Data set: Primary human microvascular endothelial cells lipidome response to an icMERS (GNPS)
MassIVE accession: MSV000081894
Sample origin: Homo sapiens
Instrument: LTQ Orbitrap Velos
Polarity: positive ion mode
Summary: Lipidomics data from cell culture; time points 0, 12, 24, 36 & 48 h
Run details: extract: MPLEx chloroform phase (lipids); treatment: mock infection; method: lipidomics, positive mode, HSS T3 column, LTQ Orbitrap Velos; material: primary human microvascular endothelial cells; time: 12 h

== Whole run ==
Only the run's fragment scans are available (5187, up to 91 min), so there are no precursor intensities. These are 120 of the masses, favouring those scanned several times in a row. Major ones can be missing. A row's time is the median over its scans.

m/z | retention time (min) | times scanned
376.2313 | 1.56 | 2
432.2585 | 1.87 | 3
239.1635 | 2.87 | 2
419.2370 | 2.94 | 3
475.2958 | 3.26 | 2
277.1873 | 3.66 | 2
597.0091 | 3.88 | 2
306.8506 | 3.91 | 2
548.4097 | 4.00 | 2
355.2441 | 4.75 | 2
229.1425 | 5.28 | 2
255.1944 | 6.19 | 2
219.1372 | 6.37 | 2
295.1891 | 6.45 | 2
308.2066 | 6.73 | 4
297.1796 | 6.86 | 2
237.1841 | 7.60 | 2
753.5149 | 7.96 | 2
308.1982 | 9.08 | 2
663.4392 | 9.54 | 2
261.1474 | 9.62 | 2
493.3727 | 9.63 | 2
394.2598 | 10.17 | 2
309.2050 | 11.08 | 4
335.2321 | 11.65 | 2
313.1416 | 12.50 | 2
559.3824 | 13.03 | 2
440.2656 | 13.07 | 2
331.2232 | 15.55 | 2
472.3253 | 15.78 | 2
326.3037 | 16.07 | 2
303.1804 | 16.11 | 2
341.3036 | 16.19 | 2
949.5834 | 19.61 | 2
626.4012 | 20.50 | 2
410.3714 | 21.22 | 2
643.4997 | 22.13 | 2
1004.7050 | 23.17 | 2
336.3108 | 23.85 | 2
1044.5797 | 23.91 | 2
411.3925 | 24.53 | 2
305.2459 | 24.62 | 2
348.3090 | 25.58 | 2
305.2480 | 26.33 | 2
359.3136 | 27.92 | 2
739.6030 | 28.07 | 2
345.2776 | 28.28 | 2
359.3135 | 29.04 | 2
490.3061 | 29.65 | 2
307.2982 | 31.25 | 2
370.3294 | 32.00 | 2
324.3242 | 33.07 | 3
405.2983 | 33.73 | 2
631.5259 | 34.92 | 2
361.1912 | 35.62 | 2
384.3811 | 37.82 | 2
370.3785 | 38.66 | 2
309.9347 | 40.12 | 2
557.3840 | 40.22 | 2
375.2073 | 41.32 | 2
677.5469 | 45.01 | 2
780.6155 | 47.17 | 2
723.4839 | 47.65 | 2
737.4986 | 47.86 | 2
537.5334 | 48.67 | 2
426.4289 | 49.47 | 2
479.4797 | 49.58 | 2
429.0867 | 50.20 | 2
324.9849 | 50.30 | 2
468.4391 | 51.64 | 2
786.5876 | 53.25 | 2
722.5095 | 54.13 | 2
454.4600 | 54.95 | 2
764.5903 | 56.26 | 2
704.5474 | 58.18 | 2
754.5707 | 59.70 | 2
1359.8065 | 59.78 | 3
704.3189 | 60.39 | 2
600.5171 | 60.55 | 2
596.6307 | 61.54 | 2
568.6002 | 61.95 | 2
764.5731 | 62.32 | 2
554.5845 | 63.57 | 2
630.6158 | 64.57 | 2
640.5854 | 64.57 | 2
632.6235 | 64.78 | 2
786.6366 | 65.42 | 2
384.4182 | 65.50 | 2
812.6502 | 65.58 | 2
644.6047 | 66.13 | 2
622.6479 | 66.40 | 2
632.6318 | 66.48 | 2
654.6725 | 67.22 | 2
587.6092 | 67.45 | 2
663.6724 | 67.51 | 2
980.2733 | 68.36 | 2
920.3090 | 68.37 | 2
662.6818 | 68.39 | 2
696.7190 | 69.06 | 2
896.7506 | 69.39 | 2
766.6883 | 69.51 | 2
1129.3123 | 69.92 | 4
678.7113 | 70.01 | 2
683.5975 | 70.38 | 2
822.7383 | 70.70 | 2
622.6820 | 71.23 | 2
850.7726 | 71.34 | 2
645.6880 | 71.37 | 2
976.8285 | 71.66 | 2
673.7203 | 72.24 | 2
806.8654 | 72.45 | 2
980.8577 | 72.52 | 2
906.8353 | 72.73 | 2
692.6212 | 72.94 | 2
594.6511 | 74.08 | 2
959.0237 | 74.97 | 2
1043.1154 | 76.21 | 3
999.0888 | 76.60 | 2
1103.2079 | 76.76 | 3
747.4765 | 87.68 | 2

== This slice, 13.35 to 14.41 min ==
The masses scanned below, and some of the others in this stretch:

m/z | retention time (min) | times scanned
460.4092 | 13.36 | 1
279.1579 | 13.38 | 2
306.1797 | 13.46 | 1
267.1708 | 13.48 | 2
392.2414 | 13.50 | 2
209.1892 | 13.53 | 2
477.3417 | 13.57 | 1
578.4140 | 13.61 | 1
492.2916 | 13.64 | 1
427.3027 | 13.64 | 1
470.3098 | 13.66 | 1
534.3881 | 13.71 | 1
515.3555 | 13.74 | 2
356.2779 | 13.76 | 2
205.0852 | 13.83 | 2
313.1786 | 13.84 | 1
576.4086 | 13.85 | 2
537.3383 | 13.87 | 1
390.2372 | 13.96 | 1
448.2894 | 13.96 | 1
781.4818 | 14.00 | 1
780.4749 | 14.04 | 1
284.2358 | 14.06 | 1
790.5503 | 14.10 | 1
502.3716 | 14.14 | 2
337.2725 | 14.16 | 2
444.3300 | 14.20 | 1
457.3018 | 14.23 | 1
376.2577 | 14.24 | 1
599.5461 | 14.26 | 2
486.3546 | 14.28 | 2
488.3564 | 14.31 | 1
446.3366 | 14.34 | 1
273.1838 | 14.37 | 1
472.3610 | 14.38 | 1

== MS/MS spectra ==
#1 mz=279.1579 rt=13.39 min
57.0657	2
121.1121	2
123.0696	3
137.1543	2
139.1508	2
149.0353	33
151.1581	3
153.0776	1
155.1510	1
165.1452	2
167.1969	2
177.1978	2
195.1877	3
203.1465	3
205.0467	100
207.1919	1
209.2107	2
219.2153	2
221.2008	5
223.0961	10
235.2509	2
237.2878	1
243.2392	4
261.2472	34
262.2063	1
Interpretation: Ion formula C16H23O4+; adduct and structure open. A better scan would help confirm this. Much of the strong signal is not assigned to this ion.

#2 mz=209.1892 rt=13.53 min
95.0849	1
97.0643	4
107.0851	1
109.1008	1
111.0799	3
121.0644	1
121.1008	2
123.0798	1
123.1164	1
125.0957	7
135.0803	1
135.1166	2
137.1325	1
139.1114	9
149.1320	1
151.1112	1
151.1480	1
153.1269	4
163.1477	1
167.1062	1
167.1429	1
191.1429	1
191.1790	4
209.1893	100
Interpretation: Ion formula C14H25O+; adduct and structure open. (p = 1.00).
Peak assignments:
m/z 95.0849 C7H11+
m/z 97.0643 C6H9O+
m/z 107.0851 C8H11+
m/z 109.1008 C8H13+
m/z 111.0799 C7H11O+ loss of C7H14
m/z 121.1008 C9H13+ loss of C5H12O
m/z 123.0798 C8H11O+ loss of C6H14
m/z 123.1164 C9H15+ loss of C5H10O
m/z 125.0957 C8H13O+ loss of C6H12
m/z 135.1166 C10H15+ loss of C4H10O
m/z 137.1325 C10H17+ loss of C4H8O
m/z 139.1114 C9H15O+ loss of C5H10
m/z 149.1320 C11H17+ loss of C3H8O
m/z 151.1112 C10H15O+ loss of C4H10
m/z 151.1480 C11H19+ loss of C3H6O
m/z 153.1269 C10H17O+ loss of C4H8
m/z 163.1477 C12H19+ loss of C2H6O
m/z 167.1429 C11H19O+ loss of C3H6
m/z 191.1790 C14H23+ loss of H2O
m/z 209.1893 precursor

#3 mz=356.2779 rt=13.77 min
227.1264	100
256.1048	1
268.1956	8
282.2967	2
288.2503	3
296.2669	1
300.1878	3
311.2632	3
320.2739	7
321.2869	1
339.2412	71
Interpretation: Ion formula probably C20H38NO4+. (p = 0.54).
Peak assignments:
m/z 227.1264 C12H19O4+

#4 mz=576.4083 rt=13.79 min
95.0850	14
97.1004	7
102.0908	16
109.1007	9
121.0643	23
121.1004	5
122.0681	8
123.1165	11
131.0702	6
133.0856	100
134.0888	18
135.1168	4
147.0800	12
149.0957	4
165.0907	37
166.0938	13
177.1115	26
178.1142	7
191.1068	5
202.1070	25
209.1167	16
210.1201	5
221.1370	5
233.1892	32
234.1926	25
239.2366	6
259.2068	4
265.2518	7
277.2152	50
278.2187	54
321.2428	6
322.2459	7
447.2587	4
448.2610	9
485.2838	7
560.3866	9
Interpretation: Ion formula C30H58NO9+; adduct and structure open. (p = 0.99).
Peak assignments:
m/z 95.0850 C7H11+
m/z 97.1004 C7H13+
m/z 109.1007 C8H13+
m/z 121.0643 C8H9O+
m/z 121.1004 C9H13+
m/z 123.1165 C9H15+
m/z 131.0702 C6H11O3+
m/z 133.0856 C6H13O3+
m/z 135.1168 C10H15+
m/z 147.0800 C10H11O+
m/z 149.0957 C10H13O+
m/z 165.0907 C10H13O2+
m/z 177.1115 C8H17O4+
m/z 191.1068 C12H15O2+
m/z 202.1070 C9H16NO4+
m/z 209.1167 C12H17O3+
m/z 221.1370 C10H21O5+
m/z 233.1892 C16H25O+
m/z 239.2366 C16H31O+
m/z 265.2518 C18H33O+
m/z 277.2152 C18H29O2+

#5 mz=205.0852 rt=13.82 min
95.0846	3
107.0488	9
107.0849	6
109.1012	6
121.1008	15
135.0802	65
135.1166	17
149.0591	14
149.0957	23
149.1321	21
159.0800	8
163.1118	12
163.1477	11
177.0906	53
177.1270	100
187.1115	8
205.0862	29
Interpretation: Ion formula probably C12H13O3+. (p = 0.71).
Peak assignments:
m/z 107.0488 C7H7O+ loss of C5H6O2
m/z 107.0849 C8H11+ loss of C4H2O3
m/z 121.1008 C9H13+ loss of C3O3
m/z 135.0802 C9H11O+ loss of C3H2O2
m/z 149.0591 C9H9O2+ loss of C3H4O
m/z 149.0957 C10H13O+ loss of C2O2
m/z 159.0800 C11H11O+ loss of CH2O2
m/z 177.0906 C11H13O2+ loss of CO
m/z 205.0862 precursor

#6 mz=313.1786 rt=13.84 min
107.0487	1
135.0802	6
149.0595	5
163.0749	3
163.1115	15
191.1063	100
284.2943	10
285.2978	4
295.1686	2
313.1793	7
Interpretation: Ion formula C20H25O3+; adduct and structure open. (p = 1.00).
Peak assignments:
m/z 135.0802 C9H11O+
m/z 149.0595 C9H9O2+
m/z 163.1115 C11H15O+
m/z 191.1063 C12H15O2+
m/z 313.1793 precursor

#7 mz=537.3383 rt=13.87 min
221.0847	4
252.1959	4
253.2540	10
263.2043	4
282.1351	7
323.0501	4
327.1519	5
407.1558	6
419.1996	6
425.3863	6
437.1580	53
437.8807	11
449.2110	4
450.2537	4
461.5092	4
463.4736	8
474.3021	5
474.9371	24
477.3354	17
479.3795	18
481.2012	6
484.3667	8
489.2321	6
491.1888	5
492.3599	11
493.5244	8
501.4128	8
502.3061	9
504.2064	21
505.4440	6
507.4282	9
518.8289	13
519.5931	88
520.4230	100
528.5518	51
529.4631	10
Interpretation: Ion formula C28H50NaO8+; adduct and structure open. This ion alone may not settle the call.

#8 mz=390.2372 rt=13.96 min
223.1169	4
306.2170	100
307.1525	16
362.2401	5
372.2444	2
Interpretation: Candidate ion formulas, none certain: C21H32N3O4+ 0.34.

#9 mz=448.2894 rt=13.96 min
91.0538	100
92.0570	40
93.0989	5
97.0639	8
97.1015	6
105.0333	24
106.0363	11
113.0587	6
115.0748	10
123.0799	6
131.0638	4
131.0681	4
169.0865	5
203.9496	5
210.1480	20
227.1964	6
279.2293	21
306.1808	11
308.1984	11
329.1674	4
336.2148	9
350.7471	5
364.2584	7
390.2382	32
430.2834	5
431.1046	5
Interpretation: Fragments with one fitting formula: 97.1015 C7H13+, 91.0538 C7H7+. Commonly read as 91.0538 (benzyl or tropylium), though other structures fit.

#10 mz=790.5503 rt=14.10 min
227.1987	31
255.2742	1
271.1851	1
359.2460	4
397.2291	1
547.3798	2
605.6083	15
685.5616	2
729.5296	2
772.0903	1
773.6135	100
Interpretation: Ion formula C38H80NO15+; adduct and structure open. A better scan would help confirm this. Much of the strong signal is not assigned to this ion.

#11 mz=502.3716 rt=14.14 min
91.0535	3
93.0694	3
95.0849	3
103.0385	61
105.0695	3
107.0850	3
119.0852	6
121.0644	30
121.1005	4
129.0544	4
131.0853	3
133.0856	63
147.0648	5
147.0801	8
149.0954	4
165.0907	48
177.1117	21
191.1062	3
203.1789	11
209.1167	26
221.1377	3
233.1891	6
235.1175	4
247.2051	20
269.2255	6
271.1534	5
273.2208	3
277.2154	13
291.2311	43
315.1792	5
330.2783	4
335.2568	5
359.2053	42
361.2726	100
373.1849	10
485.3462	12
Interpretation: Ion formula C27H52NO7+; adduct and structure open. (p = 0.95).
Peak assignments:
m/z 103.0385 C4H7O3+
m/z 119.0852 C9H11+
m/z 121.0644 C8H9O+
m/z 147.0648 C6H11O4+
m/z 147.0801 C10H11O+
m/z 165.0907 C10H13O2+
m/z 203.1789 C15H23+
m/z 209.1167 C12H17O3+
m/z 233.1891 C16H25O+
m/z 235.1175 C10H19O6+
m/z 247.2051 C17H27O+
m/z 269.2255 C20H29+
m/z 271.1534 C14H23O5+
m/z 315.1792 C16H27O6+
m/z 359.2053 C18H31O7+
m/z 485.3462 C27H49O7+ loss of NH3

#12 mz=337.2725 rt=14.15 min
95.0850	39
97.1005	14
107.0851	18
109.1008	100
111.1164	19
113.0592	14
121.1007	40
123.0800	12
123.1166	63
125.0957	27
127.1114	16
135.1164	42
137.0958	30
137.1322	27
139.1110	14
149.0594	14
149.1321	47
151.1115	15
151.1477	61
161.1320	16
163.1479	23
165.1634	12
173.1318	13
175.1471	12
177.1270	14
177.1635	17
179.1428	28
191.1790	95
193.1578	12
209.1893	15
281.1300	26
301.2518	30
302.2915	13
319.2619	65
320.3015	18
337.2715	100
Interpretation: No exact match. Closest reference: 6-Oxocativic acid, CC1=CC(=O)C2C(C)(C)CCCC2(C)C1CCC(C)CC(=O)O ([M+H]+ 321.2424), shifted by +16.0313 (+CH4). Formula C21H36O3, [M+H]+. Treat the relationship as a lead only.
Peak assignments:
m/z 95.0850 C7H11+
m/z 97.1005 C7H13+
m/z 107.0851 C8H11+
m/z 109.1008 C8H13+
m/z 111.1164 C8H15+
m/z 121.1007 C9H13+
m/z 123.0800 C8H11O+
m/z 123.1166 C9H15+
m/z 125.0957 C8H13O+
m/z 135.1164 C10H15+
m/z 137.0958 C9H13O+
m/z 137.1322 C10H17+
m/z 139.1110 C9H15O+
m/z 149.1321 C11H17+
m/z 151.1115 C10H15O+
m/z 151.1477 C11H19+
m/z 161.1320 C12H17+
m/z 163.1479 C12H19+
m/z 165.1634 C12H21+
m/z 173.1318 C13H17+
m/z 175.1471 C13H19+
m/z 177.1270 C12H17O+
m/z 177.1635 C13H21+
m/z 179.1428 C12H19O+
m/z 191.1790 C14H23+
m/z 193.1578 C13H21O+
m/z 301.2518 C21H33O+ loss of 2 H2O
m/z 319.2619 C21H35O2+ loss of H2O
m/z 337.2715 precursor

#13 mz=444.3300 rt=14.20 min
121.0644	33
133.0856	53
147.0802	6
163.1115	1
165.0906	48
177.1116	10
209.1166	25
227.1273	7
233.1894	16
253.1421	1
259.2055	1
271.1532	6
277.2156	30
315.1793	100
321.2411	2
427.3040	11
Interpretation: Likely CC(C)(C)CC(C)(C)c1ccc(OCCOCCOCCOCCOCCO)cc1 (C24H42O6, [M+NH4]+). (p = 0.71).
Peak assignments:
m/z 121.0644 C8H9O+
m/z 147.0802 C10H11O+
m/z 165.0906 C10H13O2+
m/z 209.1166 C12H17O3+
m/z 227.1273 C12H19O4+
m/z 233.1894 C16H25O+ (piece *CCOc1ccc(C(C)(C)CC(C)(C)C)cc1)
m/z 271.1532 C14H23O5+
m/z 315.1793 C16H27O6+ (piece *c1ccc(OCCOCCOCCOCCOCCO)cc1)
m/z 427.3040 C24H43O6+ loss of NH3
Ranked candidates for C24H42O6 [M+NH4]+:
71% CC(C)(C)CC(C)(C)c1ccc(OCCOCCOCCOCCOCCO)cc1
4% CCCCCC(C)(C)c1ccc(OCCOCCOCCOCCOCCO)cc1
25% something else

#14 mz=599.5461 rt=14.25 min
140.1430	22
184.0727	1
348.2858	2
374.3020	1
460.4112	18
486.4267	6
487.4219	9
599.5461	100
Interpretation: Likely formula C35H66N8 ([M+H]+, ion C35H67N8+). (p = 0.88).
Peak assignments:
m/z 140.1430 C9H18N+
m/z 348.2858 C18H34N7+
m/z 374.3020 C20H36N7+
m/z 460.4112 C26H50N7+
m/z 486.4267 C28H52N7+
m/z 487.4219 C27H51N8+
m/z 599.5461 precursor
Ranked candidates for C35H66N8 [M+H]+:
25% CC(C)(C)CC(C)(C)Nc1nc2nc(n1)N(C1CC(C)(C)NC(C)(C)C1)CCCCCCN2C1CC(C)(C)NC(C)(C)C1
6% Cc1nc(NC2CCCCC2)nc(N(CCCCCCN(C)C2CC(C)(C)NC(C)(C)C2)C2CC(C)(C)NC(C)(C)C2)n1
69% something else

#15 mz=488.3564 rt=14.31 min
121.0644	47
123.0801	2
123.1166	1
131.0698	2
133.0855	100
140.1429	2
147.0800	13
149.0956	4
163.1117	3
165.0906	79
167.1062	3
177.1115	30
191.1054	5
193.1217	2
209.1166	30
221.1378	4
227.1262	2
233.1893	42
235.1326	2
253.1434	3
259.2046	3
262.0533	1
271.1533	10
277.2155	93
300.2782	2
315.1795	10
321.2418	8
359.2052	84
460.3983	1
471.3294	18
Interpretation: Likely CC(C)(C)CC(C)(C)c1ccc(OCCOCCOCCOCCOCCOCCO)cc1 (C26H46O7, [M+NH4]+). (p = 0.73). Class: Benzene and substituted derivatives.
Peak assignments:
m/z 121.0644 C8H9O+
m/z 147.0800 C10H11O+
m/z 149.0956 C10H13O+
m/z 165.0906 C10H13O2+
m/z 191.1054 C12H15O2+
m/z 209.1166 C12H17O3+
m/z 233.1893 C16H25O+ (piece *CCOc1ccc(C(C)(C)CC(C)(C)C)cc1)
m/z 271.1533 C14H23O5+
m/z 315.1795 C16H27O6+
m/z 359.2052 C18H31O7+ (piece *c1ccc(OCCOCCOCCOCCOCCOCCO)cc1)
m/z 471.3294 C26H47O7+ loss of NH3
Ranked candidates for C26H46O7 [M+NH4]+:
73% CC(C)(C)CC(C)(C)c1ccc(OCCOCCOCCOCCOCCOCCO)cc1
27% something else

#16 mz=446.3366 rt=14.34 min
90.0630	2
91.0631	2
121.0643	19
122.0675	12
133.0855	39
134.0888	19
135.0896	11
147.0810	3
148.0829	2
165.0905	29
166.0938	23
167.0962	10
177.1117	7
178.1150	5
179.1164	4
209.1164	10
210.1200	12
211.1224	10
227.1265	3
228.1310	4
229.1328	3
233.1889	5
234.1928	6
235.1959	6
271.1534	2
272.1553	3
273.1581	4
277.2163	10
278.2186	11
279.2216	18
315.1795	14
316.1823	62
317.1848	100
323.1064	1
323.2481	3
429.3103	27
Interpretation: Losses from the precursor: NH3 to 429.3103. Fragments with one fitting formula: 133.0855 C6H13O3+, 121.0643 C8H9O+. Commonly read as 133.0855 (polyethylene glycol unit), though other structures fit.

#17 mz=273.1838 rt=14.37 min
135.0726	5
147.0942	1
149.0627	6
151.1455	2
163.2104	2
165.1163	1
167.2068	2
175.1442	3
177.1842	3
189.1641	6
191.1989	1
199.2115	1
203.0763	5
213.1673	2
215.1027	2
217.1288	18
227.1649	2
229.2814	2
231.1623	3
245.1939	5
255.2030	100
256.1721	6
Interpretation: Ion formula C18H25O2+; adduct and structure open. A better scan would help confirm this. Much of the strong signal is not assigned to this ion.

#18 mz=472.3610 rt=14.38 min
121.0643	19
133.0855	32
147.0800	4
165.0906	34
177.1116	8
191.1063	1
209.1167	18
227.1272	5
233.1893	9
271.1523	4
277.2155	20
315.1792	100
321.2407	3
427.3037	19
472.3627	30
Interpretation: Likely formula C26H46O6 ([M+NH4]+, ion C26H50NO6+). (p = 0.85). Class: Benzene and substituted derivatives.
Peak assignments:
m/z 121.0643 C8H9O+
m/z 147.0800 C10H11O+
m/z 165.0906 C10H13O2+
m/z 209.1167 C12H17O3+
m/z 227.1272 C12H19O4+
m/z 233.1893 C16H25O+
m/z 271.1523 C14H23O5+
m/z 315.1792 C16H27O6+
m/z 427.3037 C24H43O6+ loss of C2H7N
m/z 472.3627 precursor
Ranked candidates for C26H46O6 [M+NH4]+:
12% CCOCCOCCOCCOCCOCCOc1ccc(C(C)(C)CC(C)(C)C)cc1
3% CCCCCCCC(C)(C)c1ccc(OCCOCCOCCOCCOCCO)cc1 (in silico)
85% something else

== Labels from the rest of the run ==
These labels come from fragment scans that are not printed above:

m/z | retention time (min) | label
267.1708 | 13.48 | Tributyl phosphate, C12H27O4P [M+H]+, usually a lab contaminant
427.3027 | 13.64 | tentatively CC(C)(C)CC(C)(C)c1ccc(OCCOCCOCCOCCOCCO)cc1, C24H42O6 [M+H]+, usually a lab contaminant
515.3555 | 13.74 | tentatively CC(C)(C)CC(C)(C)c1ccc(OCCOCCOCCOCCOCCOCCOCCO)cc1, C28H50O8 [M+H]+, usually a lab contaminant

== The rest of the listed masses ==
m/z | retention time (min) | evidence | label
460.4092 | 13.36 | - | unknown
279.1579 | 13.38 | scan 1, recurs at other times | probably C16H23O4+ (the spectrum may be mixed) (perhaps background, or a peak's tail)
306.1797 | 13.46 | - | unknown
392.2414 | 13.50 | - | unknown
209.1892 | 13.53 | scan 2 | C14H25O+
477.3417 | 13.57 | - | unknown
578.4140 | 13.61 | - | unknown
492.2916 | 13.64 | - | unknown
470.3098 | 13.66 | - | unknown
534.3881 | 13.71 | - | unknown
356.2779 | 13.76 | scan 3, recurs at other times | tentatively C20H38NO4+ (perhaps background, or a peak's tail)
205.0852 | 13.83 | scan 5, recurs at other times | tentatively C12H13O3+ (perhaps background, or a peak's tail)
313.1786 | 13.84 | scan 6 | C20H25O3+
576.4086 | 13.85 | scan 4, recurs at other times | C30H58NO9+ (perhaps background, or a peak's tail)
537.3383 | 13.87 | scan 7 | probably C28H50NaO8+
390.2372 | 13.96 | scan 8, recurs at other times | unknown (perhaps background, or a peak's tail)
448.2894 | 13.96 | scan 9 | unknown
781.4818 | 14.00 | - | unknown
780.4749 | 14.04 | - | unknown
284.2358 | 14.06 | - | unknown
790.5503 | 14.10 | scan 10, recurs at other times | probably C38H80NO15+ (the spectrum may be mixed) (perhaps background, or a peak's tail)
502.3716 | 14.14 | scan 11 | C27H52NO7+
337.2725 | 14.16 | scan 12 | probably C21H36O3 [M+H]+
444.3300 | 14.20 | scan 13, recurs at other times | likely CC(C)(C)CC(C)(C)c1ccc(OCCOCCOCCOCCOCCO)cc1, C24H42O6 [M+NH4]+, usually a lab contaminant (perhaps background, or a peak's tail)
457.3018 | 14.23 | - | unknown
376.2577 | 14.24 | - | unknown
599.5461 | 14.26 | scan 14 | probably C35H66N8 [M+H]+
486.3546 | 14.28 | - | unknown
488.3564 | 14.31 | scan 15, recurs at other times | likely CC(C)(C)CC(C)(C)c1ccc(OCCOCCOCCOCCOCCOCCO)cc1, C26H46O7 [M+NH4]+, usually a lab contaminant (perhaps background, or a peak's tail)
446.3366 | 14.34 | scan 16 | unknown
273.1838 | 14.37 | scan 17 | probably C18H25O2+ (the spectrum may be mixed)
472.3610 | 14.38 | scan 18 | probably C26H46O6 [M+NH4]+